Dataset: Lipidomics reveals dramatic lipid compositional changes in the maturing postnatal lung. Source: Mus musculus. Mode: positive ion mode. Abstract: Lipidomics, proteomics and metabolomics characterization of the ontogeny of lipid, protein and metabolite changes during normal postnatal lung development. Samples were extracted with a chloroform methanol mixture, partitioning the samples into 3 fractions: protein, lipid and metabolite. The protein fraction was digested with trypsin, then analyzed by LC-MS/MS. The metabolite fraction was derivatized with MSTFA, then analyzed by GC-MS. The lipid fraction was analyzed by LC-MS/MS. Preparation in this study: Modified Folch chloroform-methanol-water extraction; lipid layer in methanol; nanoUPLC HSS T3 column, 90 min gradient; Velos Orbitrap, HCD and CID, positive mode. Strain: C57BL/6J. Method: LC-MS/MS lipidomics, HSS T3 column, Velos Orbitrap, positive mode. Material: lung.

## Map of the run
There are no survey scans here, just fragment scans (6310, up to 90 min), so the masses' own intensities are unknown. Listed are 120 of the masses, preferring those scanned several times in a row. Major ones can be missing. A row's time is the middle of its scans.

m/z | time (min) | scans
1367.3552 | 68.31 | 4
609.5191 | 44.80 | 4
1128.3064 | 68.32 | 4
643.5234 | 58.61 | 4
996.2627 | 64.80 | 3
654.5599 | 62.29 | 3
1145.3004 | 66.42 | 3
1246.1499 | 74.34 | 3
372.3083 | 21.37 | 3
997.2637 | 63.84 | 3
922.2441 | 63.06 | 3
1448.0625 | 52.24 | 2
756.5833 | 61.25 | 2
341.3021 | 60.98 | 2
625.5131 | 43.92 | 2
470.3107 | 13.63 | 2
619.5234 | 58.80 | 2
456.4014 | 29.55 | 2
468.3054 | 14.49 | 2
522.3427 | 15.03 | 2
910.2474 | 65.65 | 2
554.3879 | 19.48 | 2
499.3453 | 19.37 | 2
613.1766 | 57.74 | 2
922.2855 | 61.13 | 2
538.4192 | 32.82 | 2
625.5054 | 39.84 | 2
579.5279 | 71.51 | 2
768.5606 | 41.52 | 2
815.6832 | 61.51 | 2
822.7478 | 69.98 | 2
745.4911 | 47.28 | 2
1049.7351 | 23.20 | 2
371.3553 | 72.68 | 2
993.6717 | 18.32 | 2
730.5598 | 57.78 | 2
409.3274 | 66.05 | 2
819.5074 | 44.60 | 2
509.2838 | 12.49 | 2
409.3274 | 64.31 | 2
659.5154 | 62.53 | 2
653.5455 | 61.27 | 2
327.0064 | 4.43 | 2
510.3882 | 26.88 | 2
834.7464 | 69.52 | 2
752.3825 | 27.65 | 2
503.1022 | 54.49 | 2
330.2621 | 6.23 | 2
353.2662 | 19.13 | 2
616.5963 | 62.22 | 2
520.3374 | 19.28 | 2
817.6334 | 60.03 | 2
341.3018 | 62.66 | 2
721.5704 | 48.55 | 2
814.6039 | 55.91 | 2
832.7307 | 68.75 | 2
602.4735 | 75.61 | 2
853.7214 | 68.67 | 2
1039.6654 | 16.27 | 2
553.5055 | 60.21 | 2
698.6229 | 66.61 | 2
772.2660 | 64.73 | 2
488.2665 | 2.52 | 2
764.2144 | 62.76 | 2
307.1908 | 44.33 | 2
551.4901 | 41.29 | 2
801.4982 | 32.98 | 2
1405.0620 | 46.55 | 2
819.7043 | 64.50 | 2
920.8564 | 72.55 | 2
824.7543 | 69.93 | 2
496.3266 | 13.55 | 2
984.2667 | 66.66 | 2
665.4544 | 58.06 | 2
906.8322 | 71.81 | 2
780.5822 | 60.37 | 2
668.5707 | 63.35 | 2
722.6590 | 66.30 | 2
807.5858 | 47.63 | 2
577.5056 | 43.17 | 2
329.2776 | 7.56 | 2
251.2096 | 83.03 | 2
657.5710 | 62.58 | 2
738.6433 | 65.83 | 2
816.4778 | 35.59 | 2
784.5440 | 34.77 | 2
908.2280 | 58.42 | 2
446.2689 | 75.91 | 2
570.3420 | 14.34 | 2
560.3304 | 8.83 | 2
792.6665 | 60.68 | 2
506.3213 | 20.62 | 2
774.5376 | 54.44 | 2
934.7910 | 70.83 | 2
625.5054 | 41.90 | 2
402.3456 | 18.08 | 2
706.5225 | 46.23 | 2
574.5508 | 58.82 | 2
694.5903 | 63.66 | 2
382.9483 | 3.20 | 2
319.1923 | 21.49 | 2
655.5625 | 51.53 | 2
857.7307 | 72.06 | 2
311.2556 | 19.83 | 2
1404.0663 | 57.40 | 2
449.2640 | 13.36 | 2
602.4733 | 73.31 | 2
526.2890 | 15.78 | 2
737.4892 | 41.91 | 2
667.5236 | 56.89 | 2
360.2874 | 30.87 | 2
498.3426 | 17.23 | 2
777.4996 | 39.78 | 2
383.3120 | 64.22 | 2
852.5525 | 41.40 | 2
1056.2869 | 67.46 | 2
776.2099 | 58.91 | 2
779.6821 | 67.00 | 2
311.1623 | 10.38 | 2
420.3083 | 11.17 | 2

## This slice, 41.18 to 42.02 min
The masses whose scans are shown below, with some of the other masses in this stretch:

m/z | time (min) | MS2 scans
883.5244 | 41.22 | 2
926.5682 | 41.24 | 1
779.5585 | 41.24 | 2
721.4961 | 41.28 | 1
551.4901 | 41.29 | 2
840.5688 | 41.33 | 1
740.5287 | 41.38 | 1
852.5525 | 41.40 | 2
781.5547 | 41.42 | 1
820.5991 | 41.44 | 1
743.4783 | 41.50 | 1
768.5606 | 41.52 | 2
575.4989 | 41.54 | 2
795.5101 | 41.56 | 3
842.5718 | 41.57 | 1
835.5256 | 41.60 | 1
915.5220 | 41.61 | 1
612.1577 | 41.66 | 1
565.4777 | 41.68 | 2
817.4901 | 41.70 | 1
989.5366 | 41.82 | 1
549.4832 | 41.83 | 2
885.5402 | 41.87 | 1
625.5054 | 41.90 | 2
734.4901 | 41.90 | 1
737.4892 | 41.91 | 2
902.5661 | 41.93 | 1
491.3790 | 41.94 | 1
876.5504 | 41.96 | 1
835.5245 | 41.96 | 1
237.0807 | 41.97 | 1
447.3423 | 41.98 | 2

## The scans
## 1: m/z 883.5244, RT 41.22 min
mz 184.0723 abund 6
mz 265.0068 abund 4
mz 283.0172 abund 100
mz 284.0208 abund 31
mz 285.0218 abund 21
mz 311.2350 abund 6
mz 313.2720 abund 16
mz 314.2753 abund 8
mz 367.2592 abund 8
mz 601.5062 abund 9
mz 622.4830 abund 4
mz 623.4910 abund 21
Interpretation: A weak lead: PI 36:3, C45H81O13P, [M+Na]+.
Fragment ions:
  265.0068 C6H11NaO8P+
  283.0172 C6H13NaO9P+
  311.2350 C22H31O+
  313.2720 C19H37O3+

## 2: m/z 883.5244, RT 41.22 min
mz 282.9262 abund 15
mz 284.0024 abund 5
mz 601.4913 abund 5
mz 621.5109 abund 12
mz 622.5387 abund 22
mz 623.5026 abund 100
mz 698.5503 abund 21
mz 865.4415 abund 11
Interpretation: Probably PI 38:6, C47H79O13P, as [M+H]+.
Fragment ions:
  601.4913 C35H70O5P+
  623.5026 C41H67O4+

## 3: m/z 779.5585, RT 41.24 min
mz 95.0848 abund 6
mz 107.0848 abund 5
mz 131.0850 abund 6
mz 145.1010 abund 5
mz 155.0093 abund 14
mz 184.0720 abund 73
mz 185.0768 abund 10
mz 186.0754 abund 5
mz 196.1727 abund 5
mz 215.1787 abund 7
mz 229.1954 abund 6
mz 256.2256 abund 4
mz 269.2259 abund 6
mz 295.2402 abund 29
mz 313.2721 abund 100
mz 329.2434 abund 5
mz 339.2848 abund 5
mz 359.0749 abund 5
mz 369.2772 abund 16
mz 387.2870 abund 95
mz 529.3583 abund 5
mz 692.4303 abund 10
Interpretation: By mass alone: 145.1010 C11H13+, 131.0850 C10H11+, 95.0848 C7H11+. No confident formula. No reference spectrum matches.

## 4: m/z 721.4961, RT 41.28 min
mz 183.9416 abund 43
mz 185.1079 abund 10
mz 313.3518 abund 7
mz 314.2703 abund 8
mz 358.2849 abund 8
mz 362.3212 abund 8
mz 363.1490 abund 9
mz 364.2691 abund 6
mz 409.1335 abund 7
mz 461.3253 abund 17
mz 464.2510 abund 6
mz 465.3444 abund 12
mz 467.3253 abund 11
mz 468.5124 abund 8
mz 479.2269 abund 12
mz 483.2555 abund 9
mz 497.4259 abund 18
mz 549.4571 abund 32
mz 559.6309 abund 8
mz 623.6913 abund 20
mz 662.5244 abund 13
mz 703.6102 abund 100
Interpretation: Tentative composition C38H74O10P+. This ion alone may not settle the call.

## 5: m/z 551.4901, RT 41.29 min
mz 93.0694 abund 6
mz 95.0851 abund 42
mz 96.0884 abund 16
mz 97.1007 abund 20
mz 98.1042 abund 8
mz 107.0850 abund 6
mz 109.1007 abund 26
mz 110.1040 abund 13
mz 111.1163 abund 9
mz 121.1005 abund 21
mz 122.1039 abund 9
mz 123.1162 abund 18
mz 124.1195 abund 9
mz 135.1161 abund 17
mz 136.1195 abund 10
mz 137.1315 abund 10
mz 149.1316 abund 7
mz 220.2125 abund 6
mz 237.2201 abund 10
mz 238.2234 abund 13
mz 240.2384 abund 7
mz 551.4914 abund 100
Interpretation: By mass alone: 149.1316 C11H17+, 137.1315 C10H17+, 135.1161 C10H15+, 123.1162 C9H15+, 121.1005 C9H13+, 111.1163 C8H15+, 109.1007 C8H13+, 107.0850 C8H11+, 97.1007 C7H13+, 95.0851 C7H11+, 93.0694 C7H9+. No confident formula. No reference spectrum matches.

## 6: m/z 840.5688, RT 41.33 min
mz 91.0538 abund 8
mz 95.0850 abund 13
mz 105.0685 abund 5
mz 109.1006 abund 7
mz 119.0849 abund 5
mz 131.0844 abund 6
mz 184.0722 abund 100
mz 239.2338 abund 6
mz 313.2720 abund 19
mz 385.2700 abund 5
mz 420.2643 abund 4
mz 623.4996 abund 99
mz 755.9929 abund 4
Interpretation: Likely formula C46H82NO10P ([M+H]+, ion C46H83NO10P+).
Fragment ions:
  91.0538 C7H7+
  95.0850 C7H11+
  105.0685 C8H9+
  109.1006 C8H13+
  119.0849 C9H11+
  131.0844 C10H11+
  184.0722 C5H15NO4P+
  313.2720 C19H37O3+

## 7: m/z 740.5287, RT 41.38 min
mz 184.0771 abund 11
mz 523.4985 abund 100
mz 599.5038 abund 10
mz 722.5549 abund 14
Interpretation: Formula candidates: C38H80NO8P2+ 0.21. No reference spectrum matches.

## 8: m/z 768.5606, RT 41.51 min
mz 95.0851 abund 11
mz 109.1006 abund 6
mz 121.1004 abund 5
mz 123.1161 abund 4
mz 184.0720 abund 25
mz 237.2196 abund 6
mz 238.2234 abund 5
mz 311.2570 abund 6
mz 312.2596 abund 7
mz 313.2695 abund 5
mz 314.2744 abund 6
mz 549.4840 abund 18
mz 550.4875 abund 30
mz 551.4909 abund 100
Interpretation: By mass alone: 109.1006 C8H13+, 95.0851 C7H11+. No confident formula. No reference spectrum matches.

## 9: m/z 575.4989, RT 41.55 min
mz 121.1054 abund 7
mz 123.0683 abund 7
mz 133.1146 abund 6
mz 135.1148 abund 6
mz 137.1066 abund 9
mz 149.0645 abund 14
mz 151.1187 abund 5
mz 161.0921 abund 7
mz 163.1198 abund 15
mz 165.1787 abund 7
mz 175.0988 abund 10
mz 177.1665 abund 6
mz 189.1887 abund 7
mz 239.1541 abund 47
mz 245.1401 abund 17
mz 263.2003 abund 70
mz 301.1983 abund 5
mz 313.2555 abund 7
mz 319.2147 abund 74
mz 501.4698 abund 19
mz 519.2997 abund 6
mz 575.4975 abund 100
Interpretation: Ion formula C37H67O4+; adduct and structure open. A better scan would help confirm this.

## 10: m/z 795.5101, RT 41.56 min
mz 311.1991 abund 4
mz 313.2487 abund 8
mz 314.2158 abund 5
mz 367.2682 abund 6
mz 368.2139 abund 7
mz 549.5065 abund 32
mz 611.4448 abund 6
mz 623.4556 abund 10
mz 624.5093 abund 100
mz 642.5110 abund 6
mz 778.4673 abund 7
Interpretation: Likely formula C44H75O10P ([M+H]+, ion C44H76O10P+). Class: Glycerophospholipids. A better scan would help confirm this.
Fragment ions:
  311.1991 C21H27O2+
  367.2682 C18H39O7+
  611.4448 C42H59O3+
  624.5093 C41H68O4+•

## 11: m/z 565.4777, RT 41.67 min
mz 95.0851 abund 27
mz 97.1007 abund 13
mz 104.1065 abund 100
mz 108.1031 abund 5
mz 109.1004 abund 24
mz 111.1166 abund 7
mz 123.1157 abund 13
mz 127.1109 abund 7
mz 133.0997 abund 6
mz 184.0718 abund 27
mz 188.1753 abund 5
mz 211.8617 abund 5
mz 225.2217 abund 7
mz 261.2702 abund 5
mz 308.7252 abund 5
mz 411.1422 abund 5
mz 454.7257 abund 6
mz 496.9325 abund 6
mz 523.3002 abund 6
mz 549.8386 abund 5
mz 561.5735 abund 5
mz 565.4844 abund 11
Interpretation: By mass alone: 133.0997 C10H13+, 123.1157 C9H15+, 111.1166 C8H15+, 109.1004 C8H13+, 104.1065 C5H14NO+, 97.1007 C7H13+, 95.0851 C7H11+. No confident formula. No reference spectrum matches.

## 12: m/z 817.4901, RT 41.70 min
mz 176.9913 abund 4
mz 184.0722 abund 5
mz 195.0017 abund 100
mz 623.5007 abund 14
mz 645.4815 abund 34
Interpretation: Tentative composition C44H75NaO10P+.
Fragment ions:
  176.9913 C3H7NaO5P+
  195.0017 C3H9NaO6P+

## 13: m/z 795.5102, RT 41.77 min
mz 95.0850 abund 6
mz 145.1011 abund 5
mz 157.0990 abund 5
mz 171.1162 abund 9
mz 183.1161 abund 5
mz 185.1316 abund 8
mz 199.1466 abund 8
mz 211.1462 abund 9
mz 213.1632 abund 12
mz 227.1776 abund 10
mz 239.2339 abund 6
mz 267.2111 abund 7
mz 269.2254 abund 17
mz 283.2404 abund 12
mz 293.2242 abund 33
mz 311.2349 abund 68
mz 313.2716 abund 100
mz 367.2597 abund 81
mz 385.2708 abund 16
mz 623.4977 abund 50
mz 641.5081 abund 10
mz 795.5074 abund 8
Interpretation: Likely formula C44H77O11P ([M+H-H2O]+, ion C44H76O10P+).
Fragment ions:
  95.0850 C7H11+
  145.1011 C11H13+
  171.1162 C13H15+
  183.1161 C14H15+
  185.1316 C14H17+
  199.1466 C15H19+
  211.1462 C16H19+
  213.1632 C16H21+
  227.1776 C17H23+
  269.2254 C20H29+
  283.2404 C21H31+
  293.2242 C22H29+
  311.2349 C22H31O+
  313.2716 C19H37O3+
  795.5074 C44H76O10P+ (precursor)

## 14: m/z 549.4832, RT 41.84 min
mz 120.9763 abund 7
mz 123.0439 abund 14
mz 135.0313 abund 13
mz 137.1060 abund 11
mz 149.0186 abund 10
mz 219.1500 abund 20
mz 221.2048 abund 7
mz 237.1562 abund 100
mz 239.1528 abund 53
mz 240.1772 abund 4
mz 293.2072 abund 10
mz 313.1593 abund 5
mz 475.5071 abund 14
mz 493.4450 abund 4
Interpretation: Ion formula C35H65O4+; adduct and structure open. A better scan would help confirm this. Some main peaks are unassigned, so the spectrum may be mixed.

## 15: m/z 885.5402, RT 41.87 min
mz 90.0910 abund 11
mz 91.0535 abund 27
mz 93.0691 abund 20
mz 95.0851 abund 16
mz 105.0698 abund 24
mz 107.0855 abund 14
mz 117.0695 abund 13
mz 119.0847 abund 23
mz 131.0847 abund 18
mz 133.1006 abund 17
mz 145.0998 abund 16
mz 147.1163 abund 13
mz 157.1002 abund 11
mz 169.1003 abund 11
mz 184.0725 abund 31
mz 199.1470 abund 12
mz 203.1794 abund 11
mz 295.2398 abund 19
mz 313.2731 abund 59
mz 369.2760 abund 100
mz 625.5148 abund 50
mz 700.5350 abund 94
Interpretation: By mass alone: 169.1003 C13H13+, 157.1002 C12H13+, 147.1163 C11H15+, 145.0998 C11H13+, 133.1006 C10H13+, 131.0847 C10H11+, 119.0847 C9H11+, 117.0695 C9H9+, 107.0855 C8H11+, 105.0698 C8H9+, 95.0851 C7H11+, 93.0691 C7H9+, 91.0535 C7H7+, 90.0910 C4H12NO+. No confident formula. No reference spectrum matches.

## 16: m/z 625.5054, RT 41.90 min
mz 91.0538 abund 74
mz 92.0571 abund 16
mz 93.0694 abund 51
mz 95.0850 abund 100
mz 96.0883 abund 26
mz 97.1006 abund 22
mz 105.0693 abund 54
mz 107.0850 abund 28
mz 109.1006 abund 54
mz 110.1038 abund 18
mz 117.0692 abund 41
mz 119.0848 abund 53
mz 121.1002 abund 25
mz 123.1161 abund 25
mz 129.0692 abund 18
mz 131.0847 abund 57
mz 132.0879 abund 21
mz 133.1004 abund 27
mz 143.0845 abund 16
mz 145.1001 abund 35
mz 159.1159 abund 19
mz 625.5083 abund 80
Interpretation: By mass alone: 159.1159 C12H15+, 145.1001 C11H13+, 143.0845 C11H11+, 133.1004 C10H13+, 131.0847 C10H11+, 129.0692 C10H9+, 123.1161 C9H15+, 121.1002 C9H13+, 119.0848 C9H11+, 117.0692 C9H9+, 109.1006 C8H13+, 107.0850 C8H11+, 105.0693 C8H9+, 97.1006 C7H13+, 95.0850 C7H11+, 93.0694 C7H9+, 91.0538 C7H7+. No confident formula. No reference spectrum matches.

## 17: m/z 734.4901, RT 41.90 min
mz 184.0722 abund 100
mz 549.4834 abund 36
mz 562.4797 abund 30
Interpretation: Lipid: PS 32:1 (C38H72NO10P, [M+H]+). Sum composition; the individual chains are not resolved.
Fragment ions:
  549.4834 C35H65O4+
  562.4797 C35H64NO4+

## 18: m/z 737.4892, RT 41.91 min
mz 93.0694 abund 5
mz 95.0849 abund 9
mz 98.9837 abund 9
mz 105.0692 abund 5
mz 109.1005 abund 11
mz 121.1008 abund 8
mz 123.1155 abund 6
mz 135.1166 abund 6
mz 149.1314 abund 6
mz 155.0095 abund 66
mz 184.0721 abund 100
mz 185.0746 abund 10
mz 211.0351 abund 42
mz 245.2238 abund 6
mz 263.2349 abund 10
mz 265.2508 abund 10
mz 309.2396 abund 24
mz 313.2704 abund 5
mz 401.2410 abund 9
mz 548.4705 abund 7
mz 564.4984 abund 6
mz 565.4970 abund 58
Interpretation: By mass alone: 149.1314 C11H17+, 135.1166 C10H15+, 123.1155 C9H15+, 121.1008 C9H13+, 109.1005 C8H13+, 105.0692 C8H9+, 95.0849 C7H11+. No confident formula. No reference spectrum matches.

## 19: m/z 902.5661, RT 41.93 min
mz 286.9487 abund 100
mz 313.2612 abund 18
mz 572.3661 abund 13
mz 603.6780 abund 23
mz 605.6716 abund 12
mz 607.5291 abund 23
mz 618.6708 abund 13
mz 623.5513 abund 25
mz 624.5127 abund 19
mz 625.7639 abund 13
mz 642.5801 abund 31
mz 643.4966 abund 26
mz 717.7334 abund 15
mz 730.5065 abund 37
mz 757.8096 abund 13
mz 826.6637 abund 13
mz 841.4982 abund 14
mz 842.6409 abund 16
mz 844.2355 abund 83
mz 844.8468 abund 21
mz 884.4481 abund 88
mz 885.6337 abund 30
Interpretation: Tentative composition C47H85NO13P+. This ion alone may not settle the call. Some main peaks are unassigned, so the spectrum may be mixed.

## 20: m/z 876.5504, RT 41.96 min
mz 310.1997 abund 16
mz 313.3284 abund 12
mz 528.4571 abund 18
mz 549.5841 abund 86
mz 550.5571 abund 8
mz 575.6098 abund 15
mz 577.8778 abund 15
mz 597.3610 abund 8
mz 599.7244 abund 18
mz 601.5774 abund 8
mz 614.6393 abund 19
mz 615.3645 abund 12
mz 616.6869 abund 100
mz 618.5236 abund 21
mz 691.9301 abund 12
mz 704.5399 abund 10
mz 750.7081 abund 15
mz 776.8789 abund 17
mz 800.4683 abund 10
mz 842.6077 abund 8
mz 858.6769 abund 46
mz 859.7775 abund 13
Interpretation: Tentative composition C50H79NNaO10+. This ion alone may not settle the call. Some main peaks are unassigned, so the spectrum may be mixed.

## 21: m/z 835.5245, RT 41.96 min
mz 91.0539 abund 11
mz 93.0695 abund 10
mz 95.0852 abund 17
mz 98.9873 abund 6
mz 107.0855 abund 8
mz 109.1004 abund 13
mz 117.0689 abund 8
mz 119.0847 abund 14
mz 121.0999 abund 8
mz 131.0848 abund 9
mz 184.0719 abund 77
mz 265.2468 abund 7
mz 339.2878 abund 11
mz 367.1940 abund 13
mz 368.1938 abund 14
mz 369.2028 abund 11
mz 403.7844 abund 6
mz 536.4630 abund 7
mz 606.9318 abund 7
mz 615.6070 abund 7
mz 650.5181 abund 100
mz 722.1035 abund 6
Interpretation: By mass alone: 131.0848 C10H11+, 121.0999 C9H13+, 119.0847 C9H11+, 117.0689 C9H9+, 109.1004 C8H13+, 107.0855 C8H11+, 95.0852 C7H11+, 93.0695 C7H9+, 91.0539 C7H7+. No confident formula. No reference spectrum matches.

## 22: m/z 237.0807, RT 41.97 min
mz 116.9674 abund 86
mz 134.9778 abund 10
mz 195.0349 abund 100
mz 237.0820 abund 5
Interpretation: Reads as inorganic or metal-containing ion.

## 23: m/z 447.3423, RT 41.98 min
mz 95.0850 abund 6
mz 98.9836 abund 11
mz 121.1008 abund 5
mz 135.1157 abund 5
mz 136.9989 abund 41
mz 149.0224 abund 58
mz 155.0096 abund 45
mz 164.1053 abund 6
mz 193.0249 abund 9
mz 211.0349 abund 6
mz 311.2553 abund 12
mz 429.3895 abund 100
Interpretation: By mass alone: 121.1008 C9H13+, 95.0850 C7H11+. No confident formula. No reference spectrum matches.

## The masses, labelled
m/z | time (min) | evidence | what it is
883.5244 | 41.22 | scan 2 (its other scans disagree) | likely PI 38:6, C47H79O13P [M+H]+
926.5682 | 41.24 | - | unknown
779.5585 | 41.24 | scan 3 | unknown
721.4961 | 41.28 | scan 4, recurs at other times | tentatively C38H74O10P+ (perhaps background, or a peak's tail)
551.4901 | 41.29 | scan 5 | unknown
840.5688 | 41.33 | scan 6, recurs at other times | probably C46H82NO10P [M+H]+ (perhaps background, or a peak's tail)
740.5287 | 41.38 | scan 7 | unknown
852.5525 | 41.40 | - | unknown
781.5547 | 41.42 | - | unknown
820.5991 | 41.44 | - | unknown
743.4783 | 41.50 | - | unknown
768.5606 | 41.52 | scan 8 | unknown
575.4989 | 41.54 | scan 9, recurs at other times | probably C37H67O4+ (perhaps background, or a peak's tail)
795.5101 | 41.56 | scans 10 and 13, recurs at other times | probably C44H75O10P [M+H]+ (perhaps background, or a peak's tail)
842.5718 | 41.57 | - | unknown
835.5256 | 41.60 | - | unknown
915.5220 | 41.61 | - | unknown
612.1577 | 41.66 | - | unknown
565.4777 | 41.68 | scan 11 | unknown
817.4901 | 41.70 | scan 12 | tentatively C44H75NaO10P+
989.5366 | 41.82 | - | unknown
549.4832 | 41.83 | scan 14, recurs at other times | probably C35H65O4+ (the spectrum may be mixed) (perhaps background, or a peak's tail)
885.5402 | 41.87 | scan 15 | unknown
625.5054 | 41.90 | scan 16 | unknown
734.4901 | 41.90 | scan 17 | PS 32:1, C38H72NO10P [M+H]+
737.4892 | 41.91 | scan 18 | unknown
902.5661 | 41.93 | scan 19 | tentatively C47H85NO13P+ (the spectrum may be mixed)
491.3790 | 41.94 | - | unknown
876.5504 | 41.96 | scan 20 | tentatively C50H79NNaO10+ (the spectrum may be mixed)
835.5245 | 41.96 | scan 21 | unknown
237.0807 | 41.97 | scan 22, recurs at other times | probably an inorganic or metal-containing ion (perhaps background, or a peak's tail)
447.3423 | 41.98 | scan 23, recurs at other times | unknown (perhaps background, or a peak's tail)